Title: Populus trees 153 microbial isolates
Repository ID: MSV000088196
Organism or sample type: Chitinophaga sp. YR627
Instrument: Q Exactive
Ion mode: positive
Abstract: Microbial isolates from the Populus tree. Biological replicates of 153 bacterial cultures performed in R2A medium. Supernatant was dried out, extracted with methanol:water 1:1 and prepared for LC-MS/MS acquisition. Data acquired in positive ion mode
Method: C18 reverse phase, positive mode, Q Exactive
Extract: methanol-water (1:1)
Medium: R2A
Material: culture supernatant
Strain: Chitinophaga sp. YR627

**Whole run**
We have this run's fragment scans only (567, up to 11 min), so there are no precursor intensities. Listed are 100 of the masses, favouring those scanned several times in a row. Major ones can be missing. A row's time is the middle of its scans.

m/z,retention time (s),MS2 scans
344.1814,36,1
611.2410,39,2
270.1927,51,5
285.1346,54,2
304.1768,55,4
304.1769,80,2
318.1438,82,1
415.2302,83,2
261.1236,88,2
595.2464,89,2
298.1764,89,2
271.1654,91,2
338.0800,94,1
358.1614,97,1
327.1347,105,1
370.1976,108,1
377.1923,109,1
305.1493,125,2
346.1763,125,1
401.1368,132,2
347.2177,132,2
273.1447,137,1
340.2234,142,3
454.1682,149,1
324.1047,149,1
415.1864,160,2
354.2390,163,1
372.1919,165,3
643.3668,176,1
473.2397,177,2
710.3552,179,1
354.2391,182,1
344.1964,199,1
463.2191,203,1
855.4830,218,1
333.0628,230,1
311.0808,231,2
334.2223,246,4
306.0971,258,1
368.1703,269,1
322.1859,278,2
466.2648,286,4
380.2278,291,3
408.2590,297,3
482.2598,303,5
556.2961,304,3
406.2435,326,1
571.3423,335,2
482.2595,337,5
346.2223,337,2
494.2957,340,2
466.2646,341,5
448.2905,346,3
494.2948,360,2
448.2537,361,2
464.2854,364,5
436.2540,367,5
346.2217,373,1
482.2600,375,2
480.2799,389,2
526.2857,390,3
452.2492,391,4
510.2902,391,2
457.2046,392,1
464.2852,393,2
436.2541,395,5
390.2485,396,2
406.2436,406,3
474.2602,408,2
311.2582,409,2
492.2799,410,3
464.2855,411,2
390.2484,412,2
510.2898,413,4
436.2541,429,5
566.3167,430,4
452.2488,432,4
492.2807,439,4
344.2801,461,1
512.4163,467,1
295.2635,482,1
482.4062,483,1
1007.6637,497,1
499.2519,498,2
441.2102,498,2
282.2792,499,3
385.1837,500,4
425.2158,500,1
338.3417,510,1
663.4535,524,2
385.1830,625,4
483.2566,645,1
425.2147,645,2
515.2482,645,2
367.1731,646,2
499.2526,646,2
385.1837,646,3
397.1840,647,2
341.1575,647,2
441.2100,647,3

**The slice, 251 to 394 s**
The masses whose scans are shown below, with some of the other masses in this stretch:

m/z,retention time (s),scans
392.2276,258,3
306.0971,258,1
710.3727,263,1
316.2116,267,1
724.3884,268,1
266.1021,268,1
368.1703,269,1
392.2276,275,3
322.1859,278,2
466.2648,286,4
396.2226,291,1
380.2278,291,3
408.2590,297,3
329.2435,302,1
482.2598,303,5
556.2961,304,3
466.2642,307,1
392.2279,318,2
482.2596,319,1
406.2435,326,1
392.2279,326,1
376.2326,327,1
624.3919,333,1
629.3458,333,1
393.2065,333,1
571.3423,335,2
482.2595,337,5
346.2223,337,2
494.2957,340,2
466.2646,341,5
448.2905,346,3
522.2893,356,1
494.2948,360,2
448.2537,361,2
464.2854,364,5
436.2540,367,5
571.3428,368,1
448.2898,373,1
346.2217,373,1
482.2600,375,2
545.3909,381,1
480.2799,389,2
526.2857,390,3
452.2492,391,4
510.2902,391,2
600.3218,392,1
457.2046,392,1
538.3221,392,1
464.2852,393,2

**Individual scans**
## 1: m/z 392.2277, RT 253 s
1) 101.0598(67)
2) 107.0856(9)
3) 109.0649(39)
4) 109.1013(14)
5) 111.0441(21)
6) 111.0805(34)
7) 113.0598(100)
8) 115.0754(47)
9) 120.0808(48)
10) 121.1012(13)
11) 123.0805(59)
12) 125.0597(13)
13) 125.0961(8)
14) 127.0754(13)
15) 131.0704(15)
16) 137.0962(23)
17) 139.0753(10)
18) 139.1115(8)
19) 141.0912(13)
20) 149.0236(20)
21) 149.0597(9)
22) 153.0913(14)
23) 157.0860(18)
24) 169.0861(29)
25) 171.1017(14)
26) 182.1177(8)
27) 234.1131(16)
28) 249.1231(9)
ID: Ion formula C18H34NO8+; adduct and structure open.
Fragment ions:
  101.0598 C5H9O2+
  107.0856 C8H11+
  109.0649 C7H9O+
  109.1013 C8H13+
  111.0441 C6H7O2+
  111.0805 C7H11O+
  113.0598 C6H9O2+
  115.0754 C6H11O2+
  121.1012 C9H13+
  125.0597 C7H9O2+
  125.0961 C8H13O+
  127.0754 C7H11O2+
  131.0704 C6H11O3+
  137.0962 C9H13O+
  139.0753 C8H11O2+
  139.1115 C9H15O+
  141.0912 C8H13O2+
  149.0236 C8H5O3+
  149.0597 C9H9O2+
  153.0913 C9H13O2+
  157.0860 C8H13O3+
  169.0861 C9H13O3+
  171.1017 C9H15O3+
  182.1177 C10H16NO2+

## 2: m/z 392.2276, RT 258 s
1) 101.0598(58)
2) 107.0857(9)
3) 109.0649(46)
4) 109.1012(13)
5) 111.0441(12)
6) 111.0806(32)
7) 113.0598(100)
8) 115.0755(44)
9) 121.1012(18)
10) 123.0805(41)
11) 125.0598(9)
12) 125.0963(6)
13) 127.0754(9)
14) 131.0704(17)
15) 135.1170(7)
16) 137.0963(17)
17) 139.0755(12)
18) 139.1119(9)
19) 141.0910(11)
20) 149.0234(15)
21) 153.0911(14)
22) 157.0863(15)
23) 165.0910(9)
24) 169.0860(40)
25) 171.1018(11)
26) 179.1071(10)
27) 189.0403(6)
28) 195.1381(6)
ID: C18H34NO8+; most likely C18H30O8 as [M+NH4]+. No structure assigned.
Fragment ions:
  101.0598 C5H9O2+
  107.0857 C8H11+
  109.0649 C7H9O+
  109.1012 C8H13+
  111.0441 C6H7O2+
  111.0806 C7H11O+
  113.0598 C6H9O2+
  115.0755 C6H11O2+
  121.1012 C9H13+
  125.0598 C7H9O2+
  125.0963 C8H13O+
  127.0754 C7H11O2+
  131.0704 C6H11O3+
  135.1170 C10H15+
  137.0963 C9H13O+
  139.0755 C8H11O2+
  139.1119 C9H15O+
  141.0910 C8H13O2+
  149.0234 C8H5O3+
  153.0911 C9H13O2+
  157.0863 C8H13O3+
  165.0910 C10H13O2+
  169.0860 C9H13O3+
  171.1018 C9H15O3+
  179.1071 C11H15O2+
  189.0403 C7H9O6+
  195.1381 C12H19O2+

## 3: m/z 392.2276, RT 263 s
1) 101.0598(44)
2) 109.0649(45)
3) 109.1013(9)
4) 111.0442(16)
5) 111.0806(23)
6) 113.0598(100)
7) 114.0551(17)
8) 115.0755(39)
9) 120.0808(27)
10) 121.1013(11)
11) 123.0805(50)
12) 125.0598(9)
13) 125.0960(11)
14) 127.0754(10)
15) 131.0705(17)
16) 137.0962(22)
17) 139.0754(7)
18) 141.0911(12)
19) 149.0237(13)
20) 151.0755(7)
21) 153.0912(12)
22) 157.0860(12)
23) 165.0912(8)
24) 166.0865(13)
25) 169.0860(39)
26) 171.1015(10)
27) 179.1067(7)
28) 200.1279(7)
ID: Ion formula C18H34NO8+; adduct and structure open.
Fragment ions:
  101.0598 C5H9O2+
  109.0649 C7H9O+
  109.1013 C8H13+
  111.0442 C6H7O2+
  111.0806 C7H11O+
  113.0598 C6H9O2+
  115.0755 C6H11O2+
  121.1013 C9H13+
  125.0598 C7H9O2+
  125.0960 C8H13O+
  127.0754 C7H11O2+
  131.0705 C6H11O3+
  137.0962 C9H13O+
  139.0754 C8H11O2+
  141.0911 C8H13O2+
  149.0237 C8H5O3+
  151.0755 C9H11O2+
  153.0912 C9H13O2+
  157.0860 C8H13O3+
  165.0912 C10H13O2+
  166.0865 C9H12NO2+
  169.0860 C9H13O3+
  171.1015 C9H15O3+
  179.1067 C11H15O2+
  200.1279 C10H18NO3+

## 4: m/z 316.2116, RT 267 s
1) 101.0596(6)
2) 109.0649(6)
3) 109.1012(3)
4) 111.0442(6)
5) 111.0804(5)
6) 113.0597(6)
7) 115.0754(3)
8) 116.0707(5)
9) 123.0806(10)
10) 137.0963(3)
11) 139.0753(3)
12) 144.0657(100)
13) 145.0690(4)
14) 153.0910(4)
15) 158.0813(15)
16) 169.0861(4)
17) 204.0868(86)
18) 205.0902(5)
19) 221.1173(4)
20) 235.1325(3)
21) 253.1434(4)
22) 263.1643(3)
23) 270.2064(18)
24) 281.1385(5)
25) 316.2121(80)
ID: C16H30NO5+; most likely C16H29NO5 as [M+H]+. No structure assigned. Class: Carboxylic acids and derivatives.
Fragment ions:
  101.0596 C5H9O2+
  109.0649 C7H9O+
  111.0442 C6H7O2+
  111.0804 C7H11O+
  113.0597 C6H9O2+
  116.0707 C5H10NO2+
  144.0657 C6H10NO3+
  158.0813 C7H12NO3+
  169.0861 C9H13O3+
  204.0868 C8H14NO5+
  253.1434 C14H21O4+
  270.2064 C15H28NO3+ (CH2O2 lost)
  316.2121 precursor

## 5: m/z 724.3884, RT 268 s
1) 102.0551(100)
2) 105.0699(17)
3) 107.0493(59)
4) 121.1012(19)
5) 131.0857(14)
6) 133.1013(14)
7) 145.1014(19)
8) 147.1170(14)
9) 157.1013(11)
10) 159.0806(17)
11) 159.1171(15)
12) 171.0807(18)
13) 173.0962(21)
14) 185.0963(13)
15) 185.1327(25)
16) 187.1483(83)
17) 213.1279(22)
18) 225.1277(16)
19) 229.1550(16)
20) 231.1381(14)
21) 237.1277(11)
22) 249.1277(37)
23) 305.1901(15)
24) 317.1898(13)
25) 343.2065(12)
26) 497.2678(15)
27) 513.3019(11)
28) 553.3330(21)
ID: By mass alone: 159.1171 C12H15+, 157.1013 C12H13+, 147.1170 C11H15+, 145.1014 C11H13+, 133.1013 C10H13+, 131.0857 C10H11+, 121.1012 C9H13+, 107.0493 C7H7O+, 105.0699 C8H9+, 102.0551 C4H8NO2+.

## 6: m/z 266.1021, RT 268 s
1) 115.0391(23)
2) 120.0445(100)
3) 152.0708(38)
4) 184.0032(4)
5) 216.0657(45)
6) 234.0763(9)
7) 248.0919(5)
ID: C13H16NO5+; most likely C13H15NO5 as [M+H]+. No structure assigned. Class: Benzene and substituted derivatives.
Fragment ions:
  115.0391 C5H7O3+
  120.0445 C7H6NO+
  152.0708 C8H10NO2+
  216.0657 C12H10NO3+
  234.0763 C12H12NO4+ (CH4O lost)
  248.0919 C13H14NO4+ (H2O lost)
Ranked candidates for C13H15NO5 [M+H]+:
  0.11 4-(2-methoxycarbonylanilino)-2-methyl-4-oxobutanoic acid, COC(=O)c1ccccc1NC(=O)CC(C)C(=O)O
  0.08 4-(2-methoxycarbonylanilino)-3-methyl-4-oxobutanoic acid, COC(=O)c1ccccc1NC(=O)C(C)CC(=O)O (in silico)
  0.81 none of these

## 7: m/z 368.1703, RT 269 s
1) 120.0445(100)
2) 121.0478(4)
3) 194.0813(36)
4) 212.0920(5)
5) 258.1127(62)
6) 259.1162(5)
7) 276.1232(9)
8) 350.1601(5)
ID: C18H26NO7+; most likely C18H25NO7 as [M+H]+. No structure assigned. Class: Benzene and substituted derivatives.
Fragment ions:
  120.0445 C7H6NO+
  194.0813 C10H12NO3+
  212.0920 C10H14NO4+
  258.1127 C15H16NO3+
  276.1232 C15H18NO4+ (C3H8O3 lost)
  350.1601 C18H24NO6+ (H2O lost)
Ranked candidates for C18H25NO7 [M+H]+:
  0.14 O=C(O)CCCCCCC(=O)Nc1ccccc1C(=O)OCC(O)CO (in silico)
  0.86 none of these

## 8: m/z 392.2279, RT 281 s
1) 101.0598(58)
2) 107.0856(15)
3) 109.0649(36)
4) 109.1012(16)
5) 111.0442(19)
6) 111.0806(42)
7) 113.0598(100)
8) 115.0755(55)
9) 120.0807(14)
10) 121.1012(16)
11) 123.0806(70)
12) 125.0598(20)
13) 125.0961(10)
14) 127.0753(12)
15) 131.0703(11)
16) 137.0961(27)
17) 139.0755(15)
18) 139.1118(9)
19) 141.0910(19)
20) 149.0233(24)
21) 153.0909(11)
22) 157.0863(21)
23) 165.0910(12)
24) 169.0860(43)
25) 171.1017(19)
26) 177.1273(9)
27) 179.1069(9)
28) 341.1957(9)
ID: C18H34NO8+; most likely C18H30O8 as [M+NH4]+. No structure assigned.
Fragment ions:
  101.0598 C5H9O2+
  107.0856 C8H11+
  109.0649 C7H9O+
  109.1012 C8H13+
  111.0442 C6H7O2+
  111.0806 C7H11O+
  113.0598 C6H9O2+
  115.0755 C6H11O2+
  121.1012 C9H13+
  125.0598 C7H9O2+
  125.0961 C8H13O+
  127.0753 C7H11O2+
  131.0703 C6H11O3+
  137.0961 C9H13O+
  139.0755 C8H11O2+
  139.1118 C9H15O+
  141.0910 C8H13O2+
  149.0233 C8H5O3+
  153.0909 C9H13O2+
  157.0863 C8H13O3+
  165.0910 C10H13O2+
  169.0860 C9H13O3+
  171.1017 C9H15O3+
  177.1273 C12H17O+
  179.1069 C11H15O2+

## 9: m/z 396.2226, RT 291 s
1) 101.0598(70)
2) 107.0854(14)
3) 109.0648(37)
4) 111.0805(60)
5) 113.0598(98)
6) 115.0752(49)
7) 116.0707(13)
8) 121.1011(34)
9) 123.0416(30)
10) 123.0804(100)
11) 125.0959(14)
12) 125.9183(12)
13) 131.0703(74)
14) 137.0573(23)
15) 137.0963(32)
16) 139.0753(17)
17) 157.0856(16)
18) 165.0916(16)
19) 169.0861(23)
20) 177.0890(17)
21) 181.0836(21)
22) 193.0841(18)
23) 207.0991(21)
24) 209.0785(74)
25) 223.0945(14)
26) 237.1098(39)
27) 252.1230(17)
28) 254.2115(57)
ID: Ion formula C17H34NO9+; adduct and structure open.
Fragment ions:
  101.0598 C5H9O2+
  107.0854 C8H11+
  109.0648 C7H9O+
  111.0805 C7H11O+
  113.0598 C6H9O2+
  115.0752 C6H11O2+
  121.1011 C9H13+
  125.0959 C8H13O+
  131.0703 C6H11O3+
  137.0963 C9H13O+
  139.0753 C8H11O2+
  157.0856 C8H13O3+
  165.0916 C10H13O2+
  169.0861 C9H13O3+
  254.2115 C15H28NO2+

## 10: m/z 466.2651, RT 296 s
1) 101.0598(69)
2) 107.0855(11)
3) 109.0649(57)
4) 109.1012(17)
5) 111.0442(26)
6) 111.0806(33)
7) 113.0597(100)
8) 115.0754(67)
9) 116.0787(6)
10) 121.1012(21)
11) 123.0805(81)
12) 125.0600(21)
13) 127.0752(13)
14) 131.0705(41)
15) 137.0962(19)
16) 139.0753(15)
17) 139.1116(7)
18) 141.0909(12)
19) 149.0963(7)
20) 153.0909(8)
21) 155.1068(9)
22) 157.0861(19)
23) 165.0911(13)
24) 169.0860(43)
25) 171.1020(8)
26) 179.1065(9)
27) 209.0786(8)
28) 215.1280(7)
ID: C21H40NO10+; most likely C21H36O10 as [M+NH4]+. No structure assigned.
Fragment ions:
  101.0598 C5H9O2+
  107.0855 C8H11+
  109.0649 C7H9O+
  109.1012 C8H13+
  111.0442 C6H7O2+
  111.0806 C7H11O+
  113.0597 C6H9O2+
  115.0754 C6H11O2+
  121.1012 C9H13+
  125.0600 C7H9O2+
  127.0752 C7H11O2+
  131.0705 C6H11O3+
  137.0962 C9H13O+
  139.0753 C8H11O2+
  139.1116 C9H15O+
  141.0909 C8H13O2+
  149.0963 C10H13O+
  153.0909 C9H13O2+
  155.1068 C9H15O2+
  157.0861 C8H13O3+
  165.0911 C10H13O2+
  169.0860 C9H13O3+
  171.1020 C9H15O3+
  179.1065 C11H15O2+
  215.1280 C11H19O4+

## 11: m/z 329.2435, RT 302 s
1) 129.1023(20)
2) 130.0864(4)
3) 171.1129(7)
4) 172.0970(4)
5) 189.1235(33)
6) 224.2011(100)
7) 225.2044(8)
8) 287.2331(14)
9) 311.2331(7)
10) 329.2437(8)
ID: C17H33N2O4+; most likely C17H32N2O4 as [M+H]+. No structure assigned. Class: Carboxylic acids and derivatives.
Fragment ions:
  129.1023 C6H13N2O+
  130.0864 C6H12NO2+
  171.1129 C8H15N2O2+
  189.1235 C8H17N2O3+
  224.2011 C14H26NO+
  287.2331 C15H31N2O3+ (C2H2O lost)
  311.2331 C17H31N2O3+ (H2O lost)
  329.2437 precursor
Ranked candidates for C17H32N2O4 [M+H]+:
  0.13 CCCCCCCCC(=O)NCCCCC(NC(C)=O)C(=O)O (in silico)
  0.87 none of these

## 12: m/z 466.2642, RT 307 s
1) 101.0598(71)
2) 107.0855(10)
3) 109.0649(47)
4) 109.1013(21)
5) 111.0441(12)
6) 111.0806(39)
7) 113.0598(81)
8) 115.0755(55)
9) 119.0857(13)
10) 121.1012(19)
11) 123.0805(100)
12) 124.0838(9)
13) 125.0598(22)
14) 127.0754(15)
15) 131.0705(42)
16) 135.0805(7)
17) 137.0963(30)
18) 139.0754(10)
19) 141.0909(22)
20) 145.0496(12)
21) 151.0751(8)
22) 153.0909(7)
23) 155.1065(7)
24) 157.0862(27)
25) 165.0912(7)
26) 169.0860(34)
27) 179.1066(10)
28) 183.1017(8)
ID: C21H40NO10+; most likely C21H36O10 as [M+NH4]+. No structure assigned.
Fragment ions:
  101.0598 C5H9O2+
  107.0855 C8H11+
  109.0649 C7H9O+
  109.1013 C8H13+
  111.0441 C6H7O2+
  111.0806 C7H11O+
  113.0598 C6H9O2+
  115.0755 C6H11O2+
  119.0857 C9H11+
  121.1012 C9H13+
  125.0598 C7H9O2+
  127.0754 C7H11O2+
  131.0705 C6H11O3+
  135.0805 C9H11O+
  137.0963 C9H13O+
  139.0754 C8H11O2+
  141.0909 C8H13O2+
  145.0496 C6H9O4+
  151.0751 C9H11O2+
  153.0909 C9H13O2+
  155.1065 C9H15O2+
  157.0862 C8H13O3+
  165.0912 C10H13O2+
  169.0860 C9H13O3+
  179.1066 C11H15O2+
  183.1017 C10H15O3+

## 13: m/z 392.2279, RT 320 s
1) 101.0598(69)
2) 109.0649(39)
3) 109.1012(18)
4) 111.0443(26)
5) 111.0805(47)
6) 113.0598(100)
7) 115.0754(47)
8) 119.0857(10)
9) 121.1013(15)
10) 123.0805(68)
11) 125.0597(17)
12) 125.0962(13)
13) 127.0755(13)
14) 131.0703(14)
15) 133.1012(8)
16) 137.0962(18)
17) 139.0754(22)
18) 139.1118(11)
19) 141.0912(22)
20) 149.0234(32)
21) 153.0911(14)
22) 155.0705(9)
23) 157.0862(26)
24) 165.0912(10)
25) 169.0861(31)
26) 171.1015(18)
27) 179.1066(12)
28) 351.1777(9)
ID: C18H34NO8+; most likely C18H30O8 as [M+NH4]+. No structure assigned.
Fragment ions:
  101.0598 C5H9O2+
  109.0649 C7H9O+
  109.1012 C8H13+
  111.0443 C6H7O2+
  111.0805 C7H11O+
  113.0598 C6H9O2+
  115.0754 C6H11O2+
  119.0857 C9H11+
  121.1013 C9H13+
  125.0597 C7H9O2+
  125.0962 C8H13O+
  127.0755 C7H11O2+
  131.0703 C6H11O3+
  133.1012 C10H13+
  137.0962 C9H13O+
  139.0754 C8H11O2+
  139.1118 C9H15O+
  141.0912 C8H13O2+
  149.0234 C8H5O3+
  153.0911 C9H13O2+
  155.0705 C8H11O3+
  157.0862 C8H13O3+
  165.0912 C10H13O2+
  169.0861 C9H13O3+
  171.1015 C9H15O3+
  179.1066 C11H15O2+

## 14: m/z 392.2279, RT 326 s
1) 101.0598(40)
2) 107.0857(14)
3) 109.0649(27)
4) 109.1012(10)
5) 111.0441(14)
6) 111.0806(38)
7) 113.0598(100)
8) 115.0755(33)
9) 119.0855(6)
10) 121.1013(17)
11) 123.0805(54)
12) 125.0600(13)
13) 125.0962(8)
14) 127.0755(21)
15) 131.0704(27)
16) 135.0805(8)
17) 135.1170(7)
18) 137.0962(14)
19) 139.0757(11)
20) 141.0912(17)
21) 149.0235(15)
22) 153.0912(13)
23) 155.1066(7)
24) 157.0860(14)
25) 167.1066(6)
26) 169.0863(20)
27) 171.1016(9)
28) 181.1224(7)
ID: C18H34NO8+; most likely C18H30O8 as [M+NH4]+. No structure assigned.
Fragment ions:
  101.0598 C5H9O2+
  107.0857 C8H11+
  109.0649 C7H9O+
  109.1012 C8H13+
  111.0441 C6H7O2+
  111.0806 C7H11O+
  113.0598 C6H9O2+
  115.0755 C6H11O2+
  119.0855 C9H11+
  121.1013 C9H13+
  125.0600 C7H9O2+
  125.0962 C8H13O+
  127.0755 C7H11O2+
  131.0704 C6H11O3+
  135.0805 C9H11O+
  135.1170 C10H15+
  137.0962 C9H13O+
  139.0757 C8H11O2+
  141.0912 C8H13O2+
  149.0235 C8H5O3+
  153.0912 C9H13O2+
  155.1066 C9H15O2+
  157.0860 C8H13O3+
  167.1066 C10H15O2+
  169.0863 C9H13O3+
  171.1016 C9H15O3+
  181.1224 C11H17O2+

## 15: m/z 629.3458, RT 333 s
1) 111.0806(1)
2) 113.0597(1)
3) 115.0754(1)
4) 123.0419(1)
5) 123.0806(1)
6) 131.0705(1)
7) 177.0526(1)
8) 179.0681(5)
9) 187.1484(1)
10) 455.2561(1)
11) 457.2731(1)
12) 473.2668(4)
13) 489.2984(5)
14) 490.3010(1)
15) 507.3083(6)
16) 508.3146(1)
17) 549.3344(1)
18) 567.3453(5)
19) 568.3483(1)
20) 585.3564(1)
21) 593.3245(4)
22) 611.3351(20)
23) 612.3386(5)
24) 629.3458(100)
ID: C37H50NaO7+; most likely C37H50O7 as [M+Na]+. No structure assigned.
Fragment ions:
  113.0597 C6H9O2+
  179.0681 C8H12NaO3+
  455.2561 C29H36NaO3+
  473.2668 C29H38NaO4+
  489.2984 C30H42NaO4+
  507.3083 C30H44NaO5+
  549.3344 C36H46NaO3+ (CH4O4 lost)
  567.3453 C36H48NaO4+ (CH2O3 lost)
  585.3564 C36H50NaO5+ (CO2 lost)
  611.3351 C37H48NaO6+ (H2O lost)
  629.3458 precursor
Ranked candidates for C37H50O7 [M+Na]+:
  0.50 Elansolid B1, CC(C=CC(=O)O)=CCC(O)C(C)C(O)C=CC=CC=CC1C(C)=CC2C(C1C(O)c1ccc(O)cc1)C(C)(C)CC2(C)O
  0.50 none of these

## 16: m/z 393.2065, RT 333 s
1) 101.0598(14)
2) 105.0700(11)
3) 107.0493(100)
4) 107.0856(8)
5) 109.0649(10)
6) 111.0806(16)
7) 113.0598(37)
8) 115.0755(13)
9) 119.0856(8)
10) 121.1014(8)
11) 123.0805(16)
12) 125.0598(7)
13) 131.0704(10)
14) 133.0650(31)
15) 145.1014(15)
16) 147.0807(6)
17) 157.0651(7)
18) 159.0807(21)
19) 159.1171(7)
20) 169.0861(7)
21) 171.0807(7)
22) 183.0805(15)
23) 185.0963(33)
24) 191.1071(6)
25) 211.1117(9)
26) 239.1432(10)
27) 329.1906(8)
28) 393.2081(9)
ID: Ion formula C25H29O4+; adduct and structure open.
Fragment ions:
  101.0598 C5H9O2+
  105.0700 C8H9+
  107.0493 C7H7O+
  107.0856 C8H11+
  109.0649 C7H9O+
  111.0806 C7H11O+
  113.0598 C6H9O2+
  115.0755 C6H11O2+
  119.0856 C9H11+
  121.1014 C9H13+
  125.0598 C7H9O2+
  131.0704 C6H11O3+
  133.0650 C9H9O+
  145.1014 C11H13+
  147.0807 C10H11O+
  157.0651 C11H9O+
  159.0807 C11H11O+
  159.1171 C12H15+
  169.0861 C9H13O3+
  171.0807 C12H11O+
  183.0805 C13H11O+
  185.0963 C13H13O+
  191.1071 C12H15O2+
  211.1117 C15H15O+
  239.1432 C17H19O+
  329.1906 C24H25O+ (CH2O2 + H2O lost)
  393.2081 precursor

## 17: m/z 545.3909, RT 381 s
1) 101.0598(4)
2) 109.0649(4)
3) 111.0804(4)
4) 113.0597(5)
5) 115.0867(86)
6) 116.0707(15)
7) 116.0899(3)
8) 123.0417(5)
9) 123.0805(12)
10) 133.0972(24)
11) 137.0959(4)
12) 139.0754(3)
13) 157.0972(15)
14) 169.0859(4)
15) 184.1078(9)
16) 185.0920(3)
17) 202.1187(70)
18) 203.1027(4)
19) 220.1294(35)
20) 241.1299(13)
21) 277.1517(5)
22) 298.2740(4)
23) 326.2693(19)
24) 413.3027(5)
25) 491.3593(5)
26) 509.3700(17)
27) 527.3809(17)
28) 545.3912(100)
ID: C27H53N4O7+; most likely C27H52N4O7 as [M+H]+. No structure assigned. Class: Polypeptides.
Fragment ions:
  101.0598 C5H9O2+
  109.0649 C7H9O+
  111.0804 C7H11O+
  113.0597 C6H9O2+
  115.0867 C5H11N2O+
  116.0707 C5H10NO2+
  133.0972 C5H13N2O2+
  137.0959 C9H13O+
  157.0972 C7H13N2O2+
  169.0859 C9H13O3+
  184.1078 C8H14N3O2+
  202.1187 C8H16N3O3+
  203.1027 C8H15N2O4+
  220.1294 C8H18N3O4+
  241.1299 C10H17N4O3+
  277.1517 C10H21N4O5+
  298.2740 C18H36NO2+
  326.2693 C19H36NO3+
  413.3027 C22H41N2O5+
  491.3593 C27H47N4O4+ (3 H2O lost)
  509.3700 C27H49N4O5+ (2 H2O lost)
  527.3809 C27H51N4O6+ (H2O lost)
  545.3912 precursor
Ranked candidates for C27H52N4O7 [M+H]+:
  0.16 CC(C)CCCCCCCCCCCC(O)CC(=O)NCC(=O)NC(CO)C(=O)NC(CCCN)C(=O)O
  0.11 CCCCCCCCCCCCCCC(O)CC(=O)NCC(=O)NC(CO)C(=O)NC(CCCN)C(=O)O (in silico)
  0.73 none of these

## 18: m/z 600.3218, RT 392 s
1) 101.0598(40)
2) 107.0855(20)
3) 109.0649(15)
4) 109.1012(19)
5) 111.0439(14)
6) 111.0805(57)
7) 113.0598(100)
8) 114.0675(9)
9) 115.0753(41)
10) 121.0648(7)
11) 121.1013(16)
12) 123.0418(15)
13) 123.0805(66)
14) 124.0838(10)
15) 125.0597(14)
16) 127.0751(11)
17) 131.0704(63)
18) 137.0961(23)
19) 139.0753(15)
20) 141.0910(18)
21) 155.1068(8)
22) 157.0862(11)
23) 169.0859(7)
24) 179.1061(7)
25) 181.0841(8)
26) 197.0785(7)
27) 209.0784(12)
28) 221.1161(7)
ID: By mass alone: 157.0862 C8H13O3+, 155.1068 C9H15O2+, 141.0910 C8H13O2+, 137.0961 C9H13O+, 131.0704 C6H11O3+, 127.0751 C7H11O2+, 125.0597 C7H9O2+, 121.1013 C9H13+, 121.0648 C8H9O+, 115.0753 C6H11O2+, 113.0598 C6H9O2+, 111.0805 C7H11O+, 111.0439 C6H7O2+, 109.1012 C8H13+, 109.0649 C7H9O+, 107.0855 C8H11+, 101.0598 C5H9O2+.

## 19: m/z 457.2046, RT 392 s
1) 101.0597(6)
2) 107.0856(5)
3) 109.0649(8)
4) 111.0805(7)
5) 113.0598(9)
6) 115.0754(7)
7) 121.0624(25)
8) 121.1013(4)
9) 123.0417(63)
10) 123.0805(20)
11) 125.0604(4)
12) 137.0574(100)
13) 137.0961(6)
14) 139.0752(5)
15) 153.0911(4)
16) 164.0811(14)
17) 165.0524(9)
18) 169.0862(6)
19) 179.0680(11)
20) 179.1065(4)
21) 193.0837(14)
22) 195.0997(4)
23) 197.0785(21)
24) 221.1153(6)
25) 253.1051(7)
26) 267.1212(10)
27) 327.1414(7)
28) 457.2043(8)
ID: C20H34NaO10+; most likely C20H34O10 as [M+Na]+. No structure assigned.
Fragment ions:
  101.0597 C5H9O2+
  107.0856 C8H11+
  109.0649 C7H9O+
  111.0805 C7H11O+
  113.0598 C6H9O2+
  115.0754 C6H11O2+
  121.0624 C6H10NaO+
  121.1013 C9H13+
  123.0417 C5H8NaO2+
  137.0574 C6H10NaO2+
  137.0961 C9H13O+
  139.0752 C8H11O2+
  153.0911 C9H13O2+
  165.0524 C7H10NaO3+
  169.0862 C9H13O3+
  179.0680 C8H12NaO3+
  193.0837 C9H14NaO3+
  197.0785 C8H14NaO4+
  221.1153 C11H18NaO3+
  253.1051 C11H18NaO5+
  267.1212 C12H20NaO5+
  327.1414 C14H24NaO7+
  457.2043 precursor

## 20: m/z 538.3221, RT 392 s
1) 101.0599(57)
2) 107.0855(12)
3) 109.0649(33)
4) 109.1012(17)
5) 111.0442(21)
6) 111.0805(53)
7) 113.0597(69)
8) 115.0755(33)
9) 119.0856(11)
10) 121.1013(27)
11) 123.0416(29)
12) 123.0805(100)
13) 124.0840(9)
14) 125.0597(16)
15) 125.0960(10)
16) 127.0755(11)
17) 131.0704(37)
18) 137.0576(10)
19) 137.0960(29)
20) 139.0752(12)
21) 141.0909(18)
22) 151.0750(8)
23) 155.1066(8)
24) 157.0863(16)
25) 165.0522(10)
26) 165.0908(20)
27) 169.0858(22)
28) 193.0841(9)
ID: C25H48NO11+; most likely C25H44O11 as [M+NH4]+. No structure assigned.
Fragment ions:
  101.0599 C5H9O2+
  107.0855 C8H11+
  109.0649 C7H9O+
  109.1012 C8H13+
  111.0442 C6H7O2+
  111.0805 C7H11O+
  113.0597 C6H9O2+
  115.0755 C6H11O2+
  119.0856 C9H11+
  121.1013 C9H13+
  125.0597 C7H9O2+
  125.0960 C8H13O+
  127.0755 C7H11O2+
  131.0704 C6H11O3+
  137.0960 C9H13O+
  139.0752 C8H11O2+
  141.0909 C8H13O2+
  151.0750 C9H11O2+
  155.1066 C9H15O2+
  157.0863 C8H13O3+
  165.0908 C10H13O2+
  169.0858 C9H13O3+

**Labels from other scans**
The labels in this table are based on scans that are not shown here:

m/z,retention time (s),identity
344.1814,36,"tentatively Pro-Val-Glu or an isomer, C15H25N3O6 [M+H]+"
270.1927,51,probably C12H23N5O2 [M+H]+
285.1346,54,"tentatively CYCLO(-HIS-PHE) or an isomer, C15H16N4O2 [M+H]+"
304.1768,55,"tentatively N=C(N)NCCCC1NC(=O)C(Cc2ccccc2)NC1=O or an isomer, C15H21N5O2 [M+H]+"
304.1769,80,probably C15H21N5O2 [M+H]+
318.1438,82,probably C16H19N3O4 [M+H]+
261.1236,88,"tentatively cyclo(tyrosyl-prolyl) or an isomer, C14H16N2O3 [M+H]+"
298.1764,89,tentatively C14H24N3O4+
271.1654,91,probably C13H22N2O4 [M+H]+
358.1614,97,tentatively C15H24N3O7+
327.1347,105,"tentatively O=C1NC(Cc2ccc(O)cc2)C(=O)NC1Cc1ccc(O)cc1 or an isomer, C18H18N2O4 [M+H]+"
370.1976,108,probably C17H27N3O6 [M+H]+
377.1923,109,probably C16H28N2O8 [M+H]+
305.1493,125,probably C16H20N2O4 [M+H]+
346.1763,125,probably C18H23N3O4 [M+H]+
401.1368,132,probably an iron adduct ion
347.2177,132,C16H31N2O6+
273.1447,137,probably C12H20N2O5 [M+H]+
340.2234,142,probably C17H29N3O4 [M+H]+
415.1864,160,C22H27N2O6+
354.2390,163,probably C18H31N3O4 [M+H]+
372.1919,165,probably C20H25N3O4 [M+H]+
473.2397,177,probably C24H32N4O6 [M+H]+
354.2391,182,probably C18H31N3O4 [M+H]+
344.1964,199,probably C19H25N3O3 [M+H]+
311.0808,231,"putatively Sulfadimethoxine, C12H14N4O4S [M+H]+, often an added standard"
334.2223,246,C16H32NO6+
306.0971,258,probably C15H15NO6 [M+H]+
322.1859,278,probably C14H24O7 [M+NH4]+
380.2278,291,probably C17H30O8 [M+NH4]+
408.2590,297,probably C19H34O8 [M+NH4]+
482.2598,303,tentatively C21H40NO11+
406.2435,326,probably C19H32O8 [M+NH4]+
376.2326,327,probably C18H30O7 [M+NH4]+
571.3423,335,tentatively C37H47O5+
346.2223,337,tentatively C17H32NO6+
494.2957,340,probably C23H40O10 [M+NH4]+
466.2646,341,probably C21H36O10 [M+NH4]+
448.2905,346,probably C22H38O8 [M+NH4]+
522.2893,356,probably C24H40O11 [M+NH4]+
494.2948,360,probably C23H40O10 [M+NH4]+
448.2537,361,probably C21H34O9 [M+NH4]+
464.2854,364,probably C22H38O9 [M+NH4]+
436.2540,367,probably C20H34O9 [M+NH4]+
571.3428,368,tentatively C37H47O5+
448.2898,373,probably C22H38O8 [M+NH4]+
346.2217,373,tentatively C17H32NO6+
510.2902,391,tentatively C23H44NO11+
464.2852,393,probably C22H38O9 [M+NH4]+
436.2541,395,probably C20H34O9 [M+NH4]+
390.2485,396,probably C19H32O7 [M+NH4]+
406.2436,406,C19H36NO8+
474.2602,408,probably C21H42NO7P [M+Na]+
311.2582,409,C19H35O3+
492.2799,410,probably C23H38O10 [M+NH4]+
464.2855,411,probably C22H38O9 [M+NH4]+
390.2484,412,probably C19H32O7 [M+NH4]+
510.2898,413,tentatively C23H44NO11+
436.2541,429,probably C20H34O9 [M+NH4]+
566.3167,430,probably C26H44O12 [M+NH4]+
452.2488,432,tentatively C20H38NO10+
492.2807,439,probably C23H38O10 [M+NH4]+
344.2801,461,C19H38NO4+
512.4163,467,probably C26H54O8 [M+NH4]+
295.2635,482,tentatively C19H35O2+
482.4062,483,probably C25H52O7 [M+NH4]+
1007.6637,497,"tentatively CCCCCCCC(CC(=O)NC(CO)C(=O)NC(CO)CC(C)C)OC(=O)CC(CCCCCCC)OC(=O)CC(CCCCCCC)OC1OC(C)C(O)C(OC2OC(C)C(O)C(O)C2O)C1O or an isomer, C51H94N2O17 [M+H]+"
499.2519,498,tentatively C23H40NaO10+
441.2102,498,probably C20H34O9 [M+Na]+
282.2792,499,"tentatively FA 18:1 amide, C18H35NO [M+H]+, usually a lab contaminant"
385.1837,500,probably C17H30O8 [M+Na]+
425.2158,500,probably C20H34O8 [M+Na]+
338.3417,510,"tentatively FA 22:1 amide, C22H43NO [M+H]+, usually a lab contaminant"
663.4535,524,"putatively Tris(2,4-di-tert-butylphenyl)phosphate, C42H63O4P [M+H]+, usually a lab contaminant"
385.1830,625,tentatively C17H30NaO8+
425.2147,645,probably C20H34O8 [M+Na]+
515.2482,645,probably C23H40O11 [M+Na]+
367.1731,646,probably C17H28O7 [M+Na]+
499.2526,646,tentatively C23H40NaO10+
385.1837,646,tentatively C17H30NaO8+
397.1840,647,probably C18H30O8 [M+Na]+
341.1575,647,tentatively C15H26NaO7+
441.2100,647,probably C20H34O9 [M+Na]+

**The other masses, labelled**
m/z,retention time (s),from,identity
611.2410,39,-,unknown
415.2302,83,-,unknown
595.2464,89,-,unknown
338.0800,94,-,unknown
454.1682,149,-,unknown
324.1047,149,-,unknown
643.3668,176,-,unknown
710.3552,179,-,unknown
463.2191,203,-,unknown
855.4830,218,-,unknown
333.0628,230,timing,"probably [M+Na]+ of the molecule that gives 311.0808 (putatively Sulfadimethoxine), often an added standard"
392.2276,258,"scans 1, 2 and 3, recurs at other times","probably C18H30O8 [M+NH4]+ (perhaps background, or a peak's tail)"
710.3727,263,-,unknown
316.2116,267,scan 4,probably C16H29NO5 [M+H]+
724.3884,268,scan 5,unknown
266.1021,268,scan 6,probably C13H15NO5 [M+H]+
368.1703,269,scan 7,probably C18H25NO7 [M+H]+
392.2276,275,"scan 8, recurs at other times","probably C18H30O8 [M+NH4]+ (perhaps background, or a peak's tail)"
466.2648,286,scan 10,probably C21H36O10 [M+NH4]+
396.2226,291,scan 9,C17H34NO9+
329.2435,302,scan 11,probably C17H32N2O4 [M+H]+
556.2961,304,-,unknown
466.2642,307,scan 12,probably C21H36O10 [M+NH4]+
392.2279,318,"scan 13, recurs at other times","probably C18H30O8 [M+NH4]+ (perhaps background, or a peak's tail)"
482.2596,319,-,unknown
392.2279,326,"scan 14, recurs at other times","probably C18H30O8 [M+NH4]+ (perhaps background, or a peak's tail)"
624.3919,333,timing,probably [M+NH4]+ of the molecule that gives 629.3458 (C37H50O7)
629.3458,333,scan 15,probably C37H50O7 [M+Na]+
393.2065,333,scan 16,C25H29O4+
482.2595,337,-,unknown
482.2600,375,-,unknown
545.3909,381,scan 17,probably C27H52N4O7 [M+H]+
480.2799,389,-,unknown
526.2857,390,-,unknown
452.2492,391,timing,probably [M+NH4]+ of the molecule that gives 457.2046 (C20H34O10)
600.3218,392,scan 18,unknown
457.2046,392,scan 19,probably C20H34O10 [M+Na]+
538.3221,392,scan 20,probably C25H44O11 [M+NH4]+
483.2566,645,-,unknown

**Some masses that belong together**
- At 231 s, 2 masses probably come from one molecule, putatively Sulfadimethoxine (C12H14N4O4S), often an added standard: 311.0808 [M+H]+ and 333.0628 [M+Na]+.
- At 333 s, 2 masses probably come from one molecule, C37H50O7: 629.3458 [M+Na]+ and 624.3919 [M+NH4]+.
- At 392 s, 2 masses probably come from one molecule, C20H34O10: 457.2046 [M+Na]+ and 452.2492 [M+NH4]+.